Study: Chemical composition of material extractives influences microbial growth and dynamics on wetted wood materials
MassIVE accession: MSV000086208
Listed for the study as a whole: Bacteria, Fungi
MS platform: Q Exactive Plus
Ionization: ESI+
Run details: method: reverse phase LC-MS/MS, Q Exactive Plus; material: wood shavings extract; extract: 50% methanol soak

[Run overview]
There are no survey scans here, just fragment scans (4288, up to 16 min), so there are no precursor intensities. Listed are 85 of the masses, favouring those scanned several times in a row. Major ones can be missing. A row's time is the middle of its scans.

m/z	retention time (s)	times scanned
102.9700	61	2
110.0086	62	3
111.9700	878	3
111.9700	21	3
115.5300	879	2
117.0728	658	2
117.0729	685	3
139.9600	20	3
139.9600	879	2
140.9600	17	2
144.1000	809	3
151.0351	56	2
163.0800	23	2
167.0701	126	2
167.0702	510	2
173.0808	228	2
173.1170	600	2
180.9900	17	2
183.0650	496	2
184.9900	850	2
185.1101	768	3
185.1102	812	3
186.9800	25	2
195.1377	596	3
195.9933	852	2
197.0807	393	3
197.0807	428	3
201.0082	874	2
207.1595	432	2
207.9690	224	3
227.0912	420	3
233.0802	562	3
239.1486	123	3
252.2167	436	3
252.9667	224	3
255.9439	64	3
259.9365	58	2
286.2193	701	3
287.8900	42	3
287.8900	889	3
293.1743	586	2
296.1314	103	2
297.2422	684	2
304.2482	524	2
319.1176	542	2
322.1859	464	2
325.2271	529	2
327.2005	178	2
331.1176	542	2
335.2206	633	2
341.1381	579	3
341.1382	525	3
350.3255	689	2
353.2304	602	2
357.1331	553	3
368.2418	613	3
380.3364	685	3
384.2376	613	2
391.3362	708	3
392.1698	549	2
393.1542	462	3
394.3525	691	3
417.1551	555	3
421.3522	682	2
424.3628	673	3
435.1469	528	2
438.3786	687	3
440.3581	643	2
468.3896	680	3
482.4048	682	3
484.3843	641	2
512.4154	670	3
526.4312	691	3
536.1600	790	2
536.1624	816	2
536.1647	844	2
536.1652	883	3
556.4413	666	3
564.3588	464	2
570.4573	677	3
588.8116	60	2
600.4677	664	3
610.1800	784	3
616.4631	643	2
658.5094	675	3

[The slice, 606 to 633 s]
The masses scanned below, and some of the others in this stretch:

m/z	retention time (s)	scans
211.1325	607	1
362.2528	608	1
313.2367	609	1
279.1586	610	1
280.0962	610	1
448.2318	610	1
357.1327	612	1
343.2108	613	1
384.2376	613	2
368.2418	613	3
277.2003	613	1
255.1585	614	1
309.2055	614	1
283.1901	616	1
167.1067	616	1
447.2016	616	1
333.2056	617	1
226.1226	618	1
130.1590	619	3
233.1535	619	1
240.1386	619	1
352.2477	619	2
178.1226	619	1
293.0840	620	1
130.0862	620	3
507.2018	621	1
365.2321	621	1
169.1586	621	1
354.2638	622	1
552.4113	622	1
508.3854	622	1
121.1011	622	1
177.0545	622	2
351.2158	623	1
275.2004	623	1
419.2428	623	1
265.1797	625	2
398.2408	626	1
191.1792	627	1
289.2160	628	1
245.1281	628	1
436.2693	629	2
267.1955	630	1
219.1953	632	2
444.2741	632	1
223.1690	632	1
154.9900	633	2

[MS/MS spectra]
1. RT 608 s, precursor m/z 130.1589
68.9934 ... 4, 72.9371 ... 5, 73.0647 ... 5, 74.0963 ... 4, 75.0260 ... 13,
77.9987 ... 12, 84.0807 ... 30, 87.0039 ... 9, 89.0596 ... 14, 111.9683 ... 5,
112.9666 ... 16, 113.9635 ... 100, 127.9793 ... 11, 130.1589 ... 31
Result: Tentative composition C8H20N+. May be an in-source fragment. Much of the strong signal is not assigned to this ion.

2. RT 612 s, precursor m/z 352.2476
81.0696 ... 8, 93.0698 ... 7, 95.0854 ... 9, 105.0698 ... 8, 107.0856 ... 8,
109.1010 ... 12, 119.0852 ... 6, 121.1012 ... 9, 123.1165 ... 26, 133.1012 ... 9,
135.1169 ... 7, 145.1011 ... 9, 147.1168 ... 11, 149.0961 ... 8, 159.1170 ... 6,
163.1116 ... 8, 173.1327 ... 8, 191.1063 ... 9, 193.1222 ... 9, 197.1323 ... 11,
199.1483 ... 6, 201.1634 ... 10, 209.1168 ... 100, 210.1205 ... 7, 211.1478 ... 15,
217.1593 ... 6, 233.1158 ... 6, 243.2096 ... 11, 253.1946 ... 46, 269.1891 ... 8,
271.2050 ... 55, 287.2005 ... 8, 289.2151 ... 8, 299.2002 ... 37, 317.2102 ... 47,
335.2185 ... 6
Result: Ion C20H34NO4+, likely [M+NH4]+ of C20H30O4; structure open. (p = 0.97).
Peak formulas, by exact mass: 81.0696 C6H9+ | 93.0698 C7H9+ | 95.0854 C7H11+ | 105.0698 C8H9+ | 107.0856 C8H11+ | 109.1010 C8H13+ | 119.0852 C9H11+ | 121.1012 C9H13+ | 123.1165 C9H15+ | 133.1012 C10H13+ | 135.1169 C10H15+ | 145.1011 C11H13+ | 147.1168 C11H15+ | 149.0961 C10H13O+ | 159.1170 C12H15+ | 163.1116 C11H15O+ | 173.1327 C13H17+ | 191.1063 C12H15O2+ | 193.1222 C12H17O2+ | 201.1634 C15H21+ | 209.1168 C12H17O3+ | 217.1593 C15H21O+ | 243.2096 C18H27+ | 253.1946 C19H25+ | 269.1891 C19H25O+ | 271.2050 C19H27O+ | 287.2005 C19H27O2+ | 289.2151 C19H29O2+ (loss of CH5NO2) | 299.2002 C20H27O2+ (loss of 2 H2O + NH3) | 317.2102 C20H29O3+ (loss of H2O + NH3)

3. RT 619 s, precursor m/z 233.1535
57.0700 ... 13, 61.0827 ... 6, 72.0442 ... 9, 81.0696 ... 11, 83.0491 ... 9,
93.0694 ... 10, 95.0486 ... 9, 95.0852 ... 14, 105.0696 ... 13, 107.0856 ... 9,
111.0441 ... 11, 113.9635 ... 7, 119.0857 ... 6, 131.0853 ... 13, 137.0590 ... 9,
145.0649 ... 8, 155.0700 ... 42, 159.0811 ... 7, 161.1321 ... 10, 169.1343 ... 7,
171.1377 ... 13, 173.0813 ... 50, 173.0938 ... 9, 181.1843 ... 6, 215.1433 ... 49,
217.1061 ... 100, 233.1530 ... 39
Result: Composition C15H21O2+; not identified further.

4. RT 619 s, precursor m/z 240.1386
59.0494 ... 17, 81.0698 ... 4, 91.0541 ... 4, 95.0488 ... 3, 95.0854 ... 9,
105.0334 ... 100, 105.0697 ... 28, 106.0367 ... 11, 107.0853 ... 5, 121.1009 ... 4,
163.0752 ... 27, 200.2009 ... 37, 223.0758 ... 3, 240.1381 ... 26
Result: Tentative composition C16H18NO+. (p = 0.66).
Peak formulas, by exact mass: 59.0494 C3H7O+ | 95.0854 C7H11+ | 105.0334 C7H5O+ | 105.0697 C8H9+ | 107.0853 C8H11+ | 121.1009 C9H13+ | 240.1381 C16H18NO+ (precursor)

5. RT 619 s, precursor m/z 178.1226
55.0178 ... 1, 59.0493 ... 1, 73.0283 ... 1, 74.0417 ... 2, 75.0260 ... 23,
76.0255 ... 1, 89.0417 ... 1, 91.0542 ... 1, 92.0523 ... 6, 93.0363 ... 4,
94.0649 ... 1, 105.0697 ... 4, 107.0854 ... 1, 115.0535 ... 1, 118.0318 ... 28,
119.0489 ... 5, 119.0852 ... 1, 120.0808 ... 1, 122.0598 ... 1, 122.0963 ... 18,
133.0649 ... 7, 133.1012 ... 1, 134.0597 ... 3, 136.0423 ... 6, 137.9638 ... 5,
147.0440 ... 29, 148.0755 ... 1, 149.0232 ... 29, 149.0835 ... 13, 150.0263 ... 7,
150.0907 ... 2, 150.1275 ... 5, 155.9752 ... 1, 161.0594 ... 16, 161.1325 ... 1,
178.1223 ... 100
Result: Composition C11H16NO+; not identified further.

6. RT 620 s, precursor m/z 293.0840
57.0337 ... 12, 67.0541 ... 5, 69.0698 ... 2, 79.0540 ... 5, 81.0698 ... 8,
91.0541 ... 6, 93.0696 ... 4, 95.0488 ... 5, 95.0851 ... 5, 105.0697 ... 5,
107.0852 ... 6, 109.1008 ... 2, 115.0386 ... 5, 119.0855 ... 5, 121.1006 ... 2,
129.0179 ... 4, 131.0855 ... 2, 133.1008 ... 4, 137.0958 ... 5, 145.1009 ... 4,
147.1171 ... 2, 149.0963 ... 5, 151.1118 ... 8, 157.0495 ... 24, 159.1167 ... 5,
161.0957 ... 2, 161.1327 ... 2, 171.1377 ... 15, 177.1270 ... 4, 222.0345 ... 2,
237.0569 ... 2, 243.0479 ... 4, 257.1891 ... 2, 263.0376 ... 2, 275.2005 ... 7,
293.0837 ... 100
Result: Tentative composition C15H17O4S+. (p = 0.61).
Peak formulas, by exact mass: 57.0337 C3H5O+ | 67.0541 C5H7+ | 69.0698 C5H9+ | 79.0540 C6H7+ | 81.0698 C6H9+ | 91.0541 C7H7+ | 93.0696 C7H9+ | 95.0488 C6H7O+ | 95.0851 C7H11+ | 105.0697 C8H9+ | 107.0852 C8H11+ | 109.1008 C8H13+ | 115.0386 C5H7O3+ | 119.0855 C9H11+ | 121.1006 C9H13+ | 129.0179 C5H5O4+ | 131.0855 C10H11+ | 133.1008 C10H13+ | 137.0958 C9H13O+ | 145.1009 C11H13+ | 147.1171 C11H15+ | 149.0963 C10H13O+ | 157.0495 C7H9O4+ | 159.1167 C12H15+ | 161.0957 C11H13O+ | 161.1327 C12H17+ | 177.1270 C12H17O+ | 237.0569 C12H13O3S+ (loss of C3H4O) | 243.0479 C14H11O2S+ | 263.0376 C13H11O4S+ (loss of C2H6) | 293.0837 C15H17O4S+ (precursor)

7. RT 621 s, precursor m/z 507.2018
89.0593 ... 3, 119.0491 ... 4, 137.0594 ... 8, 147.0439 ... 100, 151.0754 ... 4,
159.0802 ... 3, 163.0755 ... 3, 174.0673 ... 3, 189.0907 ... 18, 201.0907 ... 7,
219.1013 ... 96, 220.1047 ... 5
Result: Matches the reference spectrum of Lariciresinol p-coumarate. Formula C29H30O8, ion [M+H]+, structure COc1cc(CC2COC(c3ccc(O)c(OC)c3)C2COC(=O)C=Cc2ccc(O)cc2)ccc1O.
Peak formulas, by exact mass: 119.0491 C8H7O+ (*C=Cc1ccc(O)cc1) | 137.0594 C8H9O2+ (*Cc1ccc(O)c(OC)c1) | 147.0439 C9H7O2+ coumaroyl acylium | 151.0754 C9H11O2+ | 159.0802 C11H11O+ | 163.0755 C10H11O2+ | 189.0907 C12H13O2+ | 201.0907 C13H13O2+ | 219.1013 C13H15O3+

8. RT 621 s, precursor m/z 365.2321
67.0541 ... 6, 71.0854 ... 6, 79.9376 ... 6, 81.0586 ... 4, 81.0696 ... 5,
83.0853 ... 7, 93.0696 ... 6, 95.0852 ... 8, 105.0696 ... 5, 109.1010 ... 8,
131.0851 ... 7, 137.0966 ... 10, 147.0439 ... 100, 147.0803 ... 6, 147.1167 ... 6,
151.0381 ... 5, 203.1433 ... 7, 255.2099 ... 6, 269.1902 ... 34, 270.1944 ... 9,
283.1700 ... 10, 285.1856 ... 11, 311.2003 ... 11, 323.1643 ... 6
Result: Tentative composition C21H33O5+. (p = 0.89).
Peak formulas, by exact mass: 67.0541 C5H7+ | 71.0854 C5H11+ | 81.0696 C6H9+ | 83.0853 C6H11+ | 93.0696 C7H9+ | 95.0852 C7H11+ | 105.0696 C8H9+ | 109.1010 C8H13+ | 131.0851 C10H11+ | 137.0966 C9H13O+ | 147.0439 C9H7O2+ | 147.0803 C10H11O+ | 147.1167 C11H15+ | 151.0381 C8H7O3+ | 203.1433 C14H19O+ | 255.2099 C19H27+ | 269.1902 C19H25O+ | 283.1700 C19H23O2+ | 285.1856 C19H25O2+ | 311.2003 C21H27O2+ (loss of 3 H2O)

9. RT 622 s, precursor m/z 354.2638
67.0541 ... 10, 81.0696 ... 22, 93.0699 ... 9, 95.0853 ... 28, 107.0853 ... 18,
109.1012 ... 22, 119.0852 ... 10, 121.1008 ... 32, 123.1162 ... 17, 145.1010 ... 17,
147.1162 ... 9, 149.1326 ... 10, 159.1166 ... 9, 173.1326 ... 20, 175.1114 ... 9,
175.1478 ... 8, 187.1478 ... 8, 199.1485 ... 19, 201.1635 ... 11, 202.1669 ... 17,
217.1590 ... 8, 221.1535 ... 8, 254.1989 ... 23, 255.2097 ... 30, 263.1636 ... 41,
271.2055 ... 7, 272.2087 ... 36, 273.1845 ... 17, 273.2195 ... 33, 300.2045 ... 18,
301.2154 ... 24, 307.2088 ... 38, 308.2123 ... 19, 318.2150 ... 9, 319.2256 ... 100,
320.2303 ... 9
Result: Ion C20H36NO4+, likely [M+NH4]+ of C20H32O4; structure open. (p = 0.96).
Peak formulas, by exact mass: 67.0541 C5H7+ | 81.0696 C6H9+ | 93.0699 C7H9+ | 95.0853 C7H11+ | 107.0853 C8H11+ | 109.1012 C8H13+ | 119.0852 C9H11+ | 121.1008 C9H13+ | 123.1162 C9H15+ | 145.1010 C11H13+ | 147.1162 C11H15+ | 149.1326 C11H17+ | 159.1166 C12H15+ | 173.1326 C13H17+ | 175.1114 C12H15O+ | 175.1478 C13H19+ | 187.1478 C14H19+ | 221.1535 C14H21O2+ | 255.2097 C19H27+ | 271.2055 C19H27O+ | 273.1845 C18H25O2+ | 273.2195 C19H29O+ | 301.2154 C20H29O2+ (loss of 2 H2O + NH3) | 319.2256 C20H31O3+ (loss of H2O + NH3)

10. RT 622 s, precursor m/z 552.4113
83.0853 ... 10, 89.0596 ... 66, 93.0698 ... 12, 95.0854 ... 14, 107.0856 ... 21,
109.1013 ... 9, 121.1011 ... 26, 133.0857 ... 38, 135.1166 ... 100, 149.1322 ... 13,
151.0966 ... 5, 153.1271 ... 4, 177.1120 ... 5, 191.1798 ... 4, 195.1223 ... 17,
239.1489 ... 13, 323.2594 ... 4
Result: Tentative composition C28H58NO9+. (p = 0.64).
Peak formulas, by exact mass: 83.0853 C6H11+ | 89.0596 C4H9O2+ | 93.0698 C7H9+ | 95.0854 C7H11+ | 107.0856 C8H11+ | 109.1013 C8H13+ | 121.1011 C9H13+ | 133.0857 C6H13O3+ | 135.1166 C10H15+ | 149.1322 C11H17+ | 151.0966 C6H15O4+ | 177.1120 C8H17O4+ | 191.1798 C14H23+ | 195.1223 C8H19O5+ | 239.1489 C10H23O6+

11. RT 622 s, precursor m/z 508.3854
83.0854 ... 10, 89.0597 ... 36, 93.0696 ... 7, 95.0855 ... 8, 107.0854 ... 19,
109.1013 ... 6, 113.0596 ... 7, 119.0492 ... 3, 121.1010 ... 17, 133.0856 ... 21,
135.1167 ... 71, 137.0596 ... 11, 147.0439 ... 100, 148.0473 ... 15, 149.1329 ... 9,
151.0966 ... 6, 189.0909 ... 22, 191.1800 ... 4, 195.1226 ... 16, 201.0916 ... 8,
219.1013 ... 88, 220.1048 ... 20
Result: Ion C26H54NO8+, likely [M+NH4]+ of C26H50O8; structure open. A better scan would help confirm this. (p = 0.71).
Peak formulas, by exact mass: 83.0854 C6H11+ | 89.0597 C4H9O2+ | 93.0696 C7H9+ | 95.0855 C7H11+ | 107.0854 C8H11+ | 109.1013 C8H13+ | 113.0596 C6H9O2+ | 121.1010 C9H13+ | 133.0856 C6H13O3+ | 135.1167 C10H15+ | 137.0596 C8H9O2+ | 147.0439 C9H7O2+ | 149.1329 C11H17+ | 151.0966 C6H15O4+ | 189.0909 C12H13O2+ | 195.1226 C8H19O5+ | 201.0916 C13H13O2+ | 219.1013 C13H15O3+

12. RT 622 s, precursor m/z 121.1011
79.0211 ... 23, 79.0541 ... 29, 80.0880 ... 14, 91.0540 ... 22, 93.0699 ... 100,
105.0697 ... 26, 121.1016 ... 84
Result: Composition C9H13+; not identified further. (p = 1.00).
Peak formulas, by exact mass: 79.0541 C6H7+ (loss of C3H6) | 91.0540 C7H7+ (loss of C2H6) | 93.0699 C7H9+ (loss of C2H4) | 105.0697 C8H9+ (loss of CH4) | 121.1016 C9H13+ (precursor)

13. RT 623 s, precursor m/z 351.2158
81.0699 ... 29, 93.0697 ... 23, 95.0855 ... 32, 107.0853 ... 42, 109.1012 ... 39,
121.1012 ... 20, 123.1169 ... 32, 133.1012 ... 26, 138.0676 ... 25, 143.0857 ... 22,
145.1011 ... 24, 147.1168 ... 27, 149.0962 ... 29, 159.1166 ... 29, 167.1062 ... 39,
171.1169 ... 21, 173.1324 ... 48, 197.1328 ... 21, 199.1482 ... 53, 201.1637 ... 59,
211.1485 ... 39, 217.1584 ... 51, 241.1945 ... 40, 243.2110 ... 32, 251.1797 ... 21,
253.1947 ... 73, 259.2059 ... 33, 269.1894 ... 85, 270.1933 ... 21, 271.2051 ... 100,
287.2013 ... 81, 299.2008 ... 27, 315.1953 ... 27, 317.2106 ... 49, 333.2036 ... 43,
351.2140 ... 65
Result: Composition C20H31O5+; not identified further. (p = 1.00).
Peak formulas, by exact mass: 81.0699 C6H9+ | 93.0697 C7H9+ | 95.0855 C7H11+ | 107.0853 C8H11+ | 109.1012 C8H13+ | 121.1012 C9H13+ | 123.1169 C9H15+ | 133.1012 C10H13+ | 138.0676 C8H10O2+• | 143.0857 C11H11+ | 145.1011 C11H13+ | 147.1168 C11H15+ | 149.0962 C10H13O+ | 159.1166 C12H15+ | 167.1062 C10H15O2+ | 171.1169 C13H15+ | 173.1324 C13H17+ | 199.1482 C15H19+ | 201.1637 C15H21+ | 217.1584 C15H21O+ | 241.1945 C18H25+ | 243.2110 C18H27+ | 251.1797 C19H23+ | 253.1947 C19H25+ | 259.2059 C18H27O+ (loss of C2H4O4) | 269.1894 C19H25O+ | 271.2051 C19H27O+ (loss of CH4O4) | 287.2013 C19H27O2+ (loss of CH2O2 + H2O) | 315.1953 C20H27O3+ (loss of 2 H2O) | 333.2036 C20H29O4+ (loss of H2O) | 351.2140 C20H31O5+ (precursor)

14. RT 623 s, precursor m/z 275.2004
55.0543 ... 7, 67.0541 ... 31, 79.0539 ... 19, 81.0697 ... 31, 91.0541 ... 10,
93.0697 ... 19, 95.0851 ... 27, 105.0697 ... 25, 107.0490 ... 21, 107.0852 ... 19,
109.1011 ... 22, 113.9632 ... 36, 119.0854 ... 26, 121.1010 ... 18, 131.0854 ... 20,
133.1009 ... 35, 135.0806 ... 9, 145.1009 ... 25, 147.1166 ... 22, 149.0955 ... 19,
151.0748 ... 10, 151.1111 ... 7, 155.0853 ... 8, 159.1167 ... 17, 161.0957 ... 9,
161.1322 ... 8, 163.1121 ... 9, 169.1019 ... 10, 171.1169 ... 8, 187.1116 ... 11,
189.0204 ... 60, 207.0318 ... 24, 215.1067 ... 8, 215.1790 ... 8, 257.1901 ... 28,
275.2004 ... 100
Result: Composition C18H27O2+; not identified further. (p = 1.00). Likely class: Fatty Acyls.
Peak formulas, by exact mass: 55.0543 C4H7+ | 67.0541 C5H7+ | 79.0539 C6H7+ | 81.0697 C6H9+ | 91.0541 C7H7+ | 93.0697 C7H9+ | 95.0851 C7H11+ | 105.0697 C8H9+ | 107.0490 C7H7O+ | 107.0852 C8H11+ | 109.1011 C8H13+ | 119.0854 C9H11+ | 121.1010 C9H13+ | 131.0854 C10H11+ | 133.1009 C10H13+ | 135.0806 C9H11O+ | 145.1009 C11H13+ | 147.1166 C11H15+ | 149.0955 C10H13O+ | 151.0748 C9H11O2+ | 151.1111 C10H15O+ | 159.1167 C12H15+ | 161.0957 C11H13O+ | 161.1322 C12H17+ | 163.1121 C11H15O+ | 171.1169 C13H15+ | 187.1116 C13H15O+ (loss of C5H12O) | 215.1790 C16H23+ (loss of C2H4O2) | 257.1901 C18H25O+ (loss of H2O) | 275.2004 C18H27O2+ (precursor)

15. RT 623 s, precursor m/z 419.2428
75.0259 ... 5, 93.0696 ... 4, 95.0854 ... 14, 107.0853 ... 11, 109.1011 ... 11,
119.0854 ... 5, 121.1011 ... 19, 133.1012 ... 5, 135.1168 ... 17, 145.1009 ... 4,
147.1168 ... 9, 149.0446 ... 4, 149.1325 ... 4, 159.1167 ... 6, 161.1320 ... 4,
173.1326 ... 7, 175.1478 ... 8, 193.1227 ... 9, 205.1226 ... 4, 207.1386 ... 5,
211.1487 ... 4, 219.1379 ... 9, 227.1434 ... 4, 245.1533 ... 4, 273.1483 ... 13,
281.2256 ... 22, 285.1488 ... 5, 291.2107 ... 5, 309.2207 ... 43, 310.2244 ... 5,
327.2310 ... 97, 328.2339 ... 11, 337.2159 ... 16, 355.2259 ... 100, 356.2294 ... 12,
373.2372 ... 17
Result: Composition C24H35O6+; not identified further. (p = 1.00).
Peak formulas, by exact mass: 93.0696 C7H9+ | 95.0854 C7H11+ | 107.0853 C8H11+ | 109.1011 C8H13+ | 119.0854 C9H11+ | 121.1011 C9H13+ | 133.1012 C10H13+ | 135.1168 C10H15+ | 147.1168 C11H15+ | 159.1167 C12H15+ | 161.1320 C12H17+ | 173.1326 C13H17+ | 175.1478 C13H19+ | 193.1227 C12H17O2+ | 205.1226 C13H17O2+ | 207.1386 C13H19O2+ | 219.1379 C14H19O2+ | 245.1533 C16H21O2+ | 273.1483 C17H21O3+ | 281.2256 C21H29+ | 285.1488 C18H21O3+ | 291.2107 C22H27+ | 309.2207 C22H29O+ | 327.2310 C22H31O2+ (loss of C2H4O4) | 337.2159 C23H29O2+ | 355.2259 C23H31O3+ (loss of CH2O2 + H2O) | 373.2372 C23H33O4+ (loss of CH2O2)

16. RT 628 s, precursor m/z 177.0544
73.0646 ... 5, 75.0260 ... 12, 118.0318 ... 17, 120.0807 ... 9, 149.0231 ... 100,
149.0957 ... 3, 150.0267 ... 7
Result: [M+H-H2O]+ of C10H10O4; best candidate, uncertain: Monoethyl phthalate, CCOC(=O)c1ccccc1C(=O)O. (p = 0.62).
Ranked candidates for C10H10O4 [M+H-H2O]+: Monoethyl phthalate, CCOC(=O)c1ccccc1C(=O)O 0.62 | something else 0.38
Peak formulas, by exact mass: 149.0231 C8H5O3+ (loss of C2H4)

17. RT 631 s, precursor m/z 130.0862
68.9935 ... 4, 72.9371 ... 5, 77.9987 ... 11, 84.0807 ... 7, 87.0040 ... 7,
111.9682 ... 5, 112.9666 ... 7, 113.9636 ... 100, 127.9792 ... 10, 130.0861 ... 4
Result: Tentative composition C6H12NO2+. Another ion of the same compound would help confirm this. Much of the strong signal is not assigned to this ion.

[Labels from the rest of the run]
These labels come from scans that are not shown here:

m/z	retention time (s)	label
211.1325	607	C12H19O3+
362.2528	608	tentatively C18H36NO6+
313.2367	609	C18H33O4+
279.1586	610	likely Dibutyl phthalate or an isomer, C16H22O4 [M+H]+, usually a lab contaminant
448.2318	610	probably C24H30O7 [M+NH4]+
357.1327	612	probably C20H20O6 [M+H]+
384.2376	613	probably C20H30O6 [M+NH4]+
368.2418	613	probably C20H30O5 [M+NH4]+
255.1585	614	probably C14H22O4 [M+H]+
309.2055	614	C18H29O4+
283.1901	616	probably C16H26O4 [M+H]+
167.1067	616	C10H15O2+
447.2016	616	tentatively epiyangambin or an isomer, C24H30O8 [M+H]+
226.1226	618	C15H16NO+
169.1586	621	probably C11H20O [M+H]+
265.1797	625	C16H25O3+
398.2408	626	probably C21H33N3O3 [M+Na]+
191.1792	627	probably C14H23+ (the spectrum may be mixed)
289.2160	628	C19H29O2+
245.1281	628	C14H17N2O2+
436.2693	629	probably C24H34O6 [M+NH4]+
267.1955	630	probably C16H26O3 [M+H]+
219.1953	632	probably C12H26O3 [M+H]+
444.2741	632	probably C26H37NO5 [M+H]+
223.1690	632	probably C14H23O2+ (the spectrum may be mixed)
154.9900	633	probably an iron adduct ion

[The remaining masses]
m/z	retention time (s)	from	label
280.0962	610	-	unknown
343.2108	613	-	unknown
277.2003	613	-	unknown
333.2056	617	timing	probably [M+H-H2O]+ of the molecule that gives 368.2418 (C20H30O5)
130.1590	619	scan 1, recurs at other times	tentatively C8H20N+ (the spectrum may be mixed) (perhaps background, or a peak's tail)
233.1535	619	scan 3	probably C15H21O2+
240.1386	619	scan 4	tentatively C16H18NO+
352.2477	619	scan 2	probably C20H30O4 [M+NH4]+
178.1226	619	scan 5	probably C11H16NO+
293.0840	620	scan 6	tentatively C15H17O4S+
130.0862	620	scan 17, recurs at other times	tentatively C6H12NO2+ (the spectrum may be mixed) (perhaps background, or a peak's tail)
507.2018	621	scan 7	putatively Lariciresinol p-coumarate, C29H30O8 [M+H]+
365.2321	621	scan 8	tentatively C21H33O5+
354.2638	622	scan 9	probably C20H32O4 [M+NH4]+
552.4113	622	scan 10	tentatively C28H58NO9+
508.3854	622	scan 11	probably C26H50O8 [M+NH4]+
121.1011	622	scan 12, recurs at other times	C9H13+ (perhaps background, or a peak's tail)
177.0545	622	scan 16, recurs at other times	tentatively Monoethyl phthalate, C10H10O4 [M+H-H2O]+, usually a lab contaminant (perhaps background, or a peak's tail)
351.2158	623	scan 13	C20H31O5+
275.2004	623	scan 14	C18H27O2+
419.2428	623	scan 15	C24H35O6+

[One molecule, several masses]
- At 613 s, 2 masses probably come from one molecule, C20H30O5: 368.2418 [M+NH4]+ and 333.2056 [M+H-H2O]+.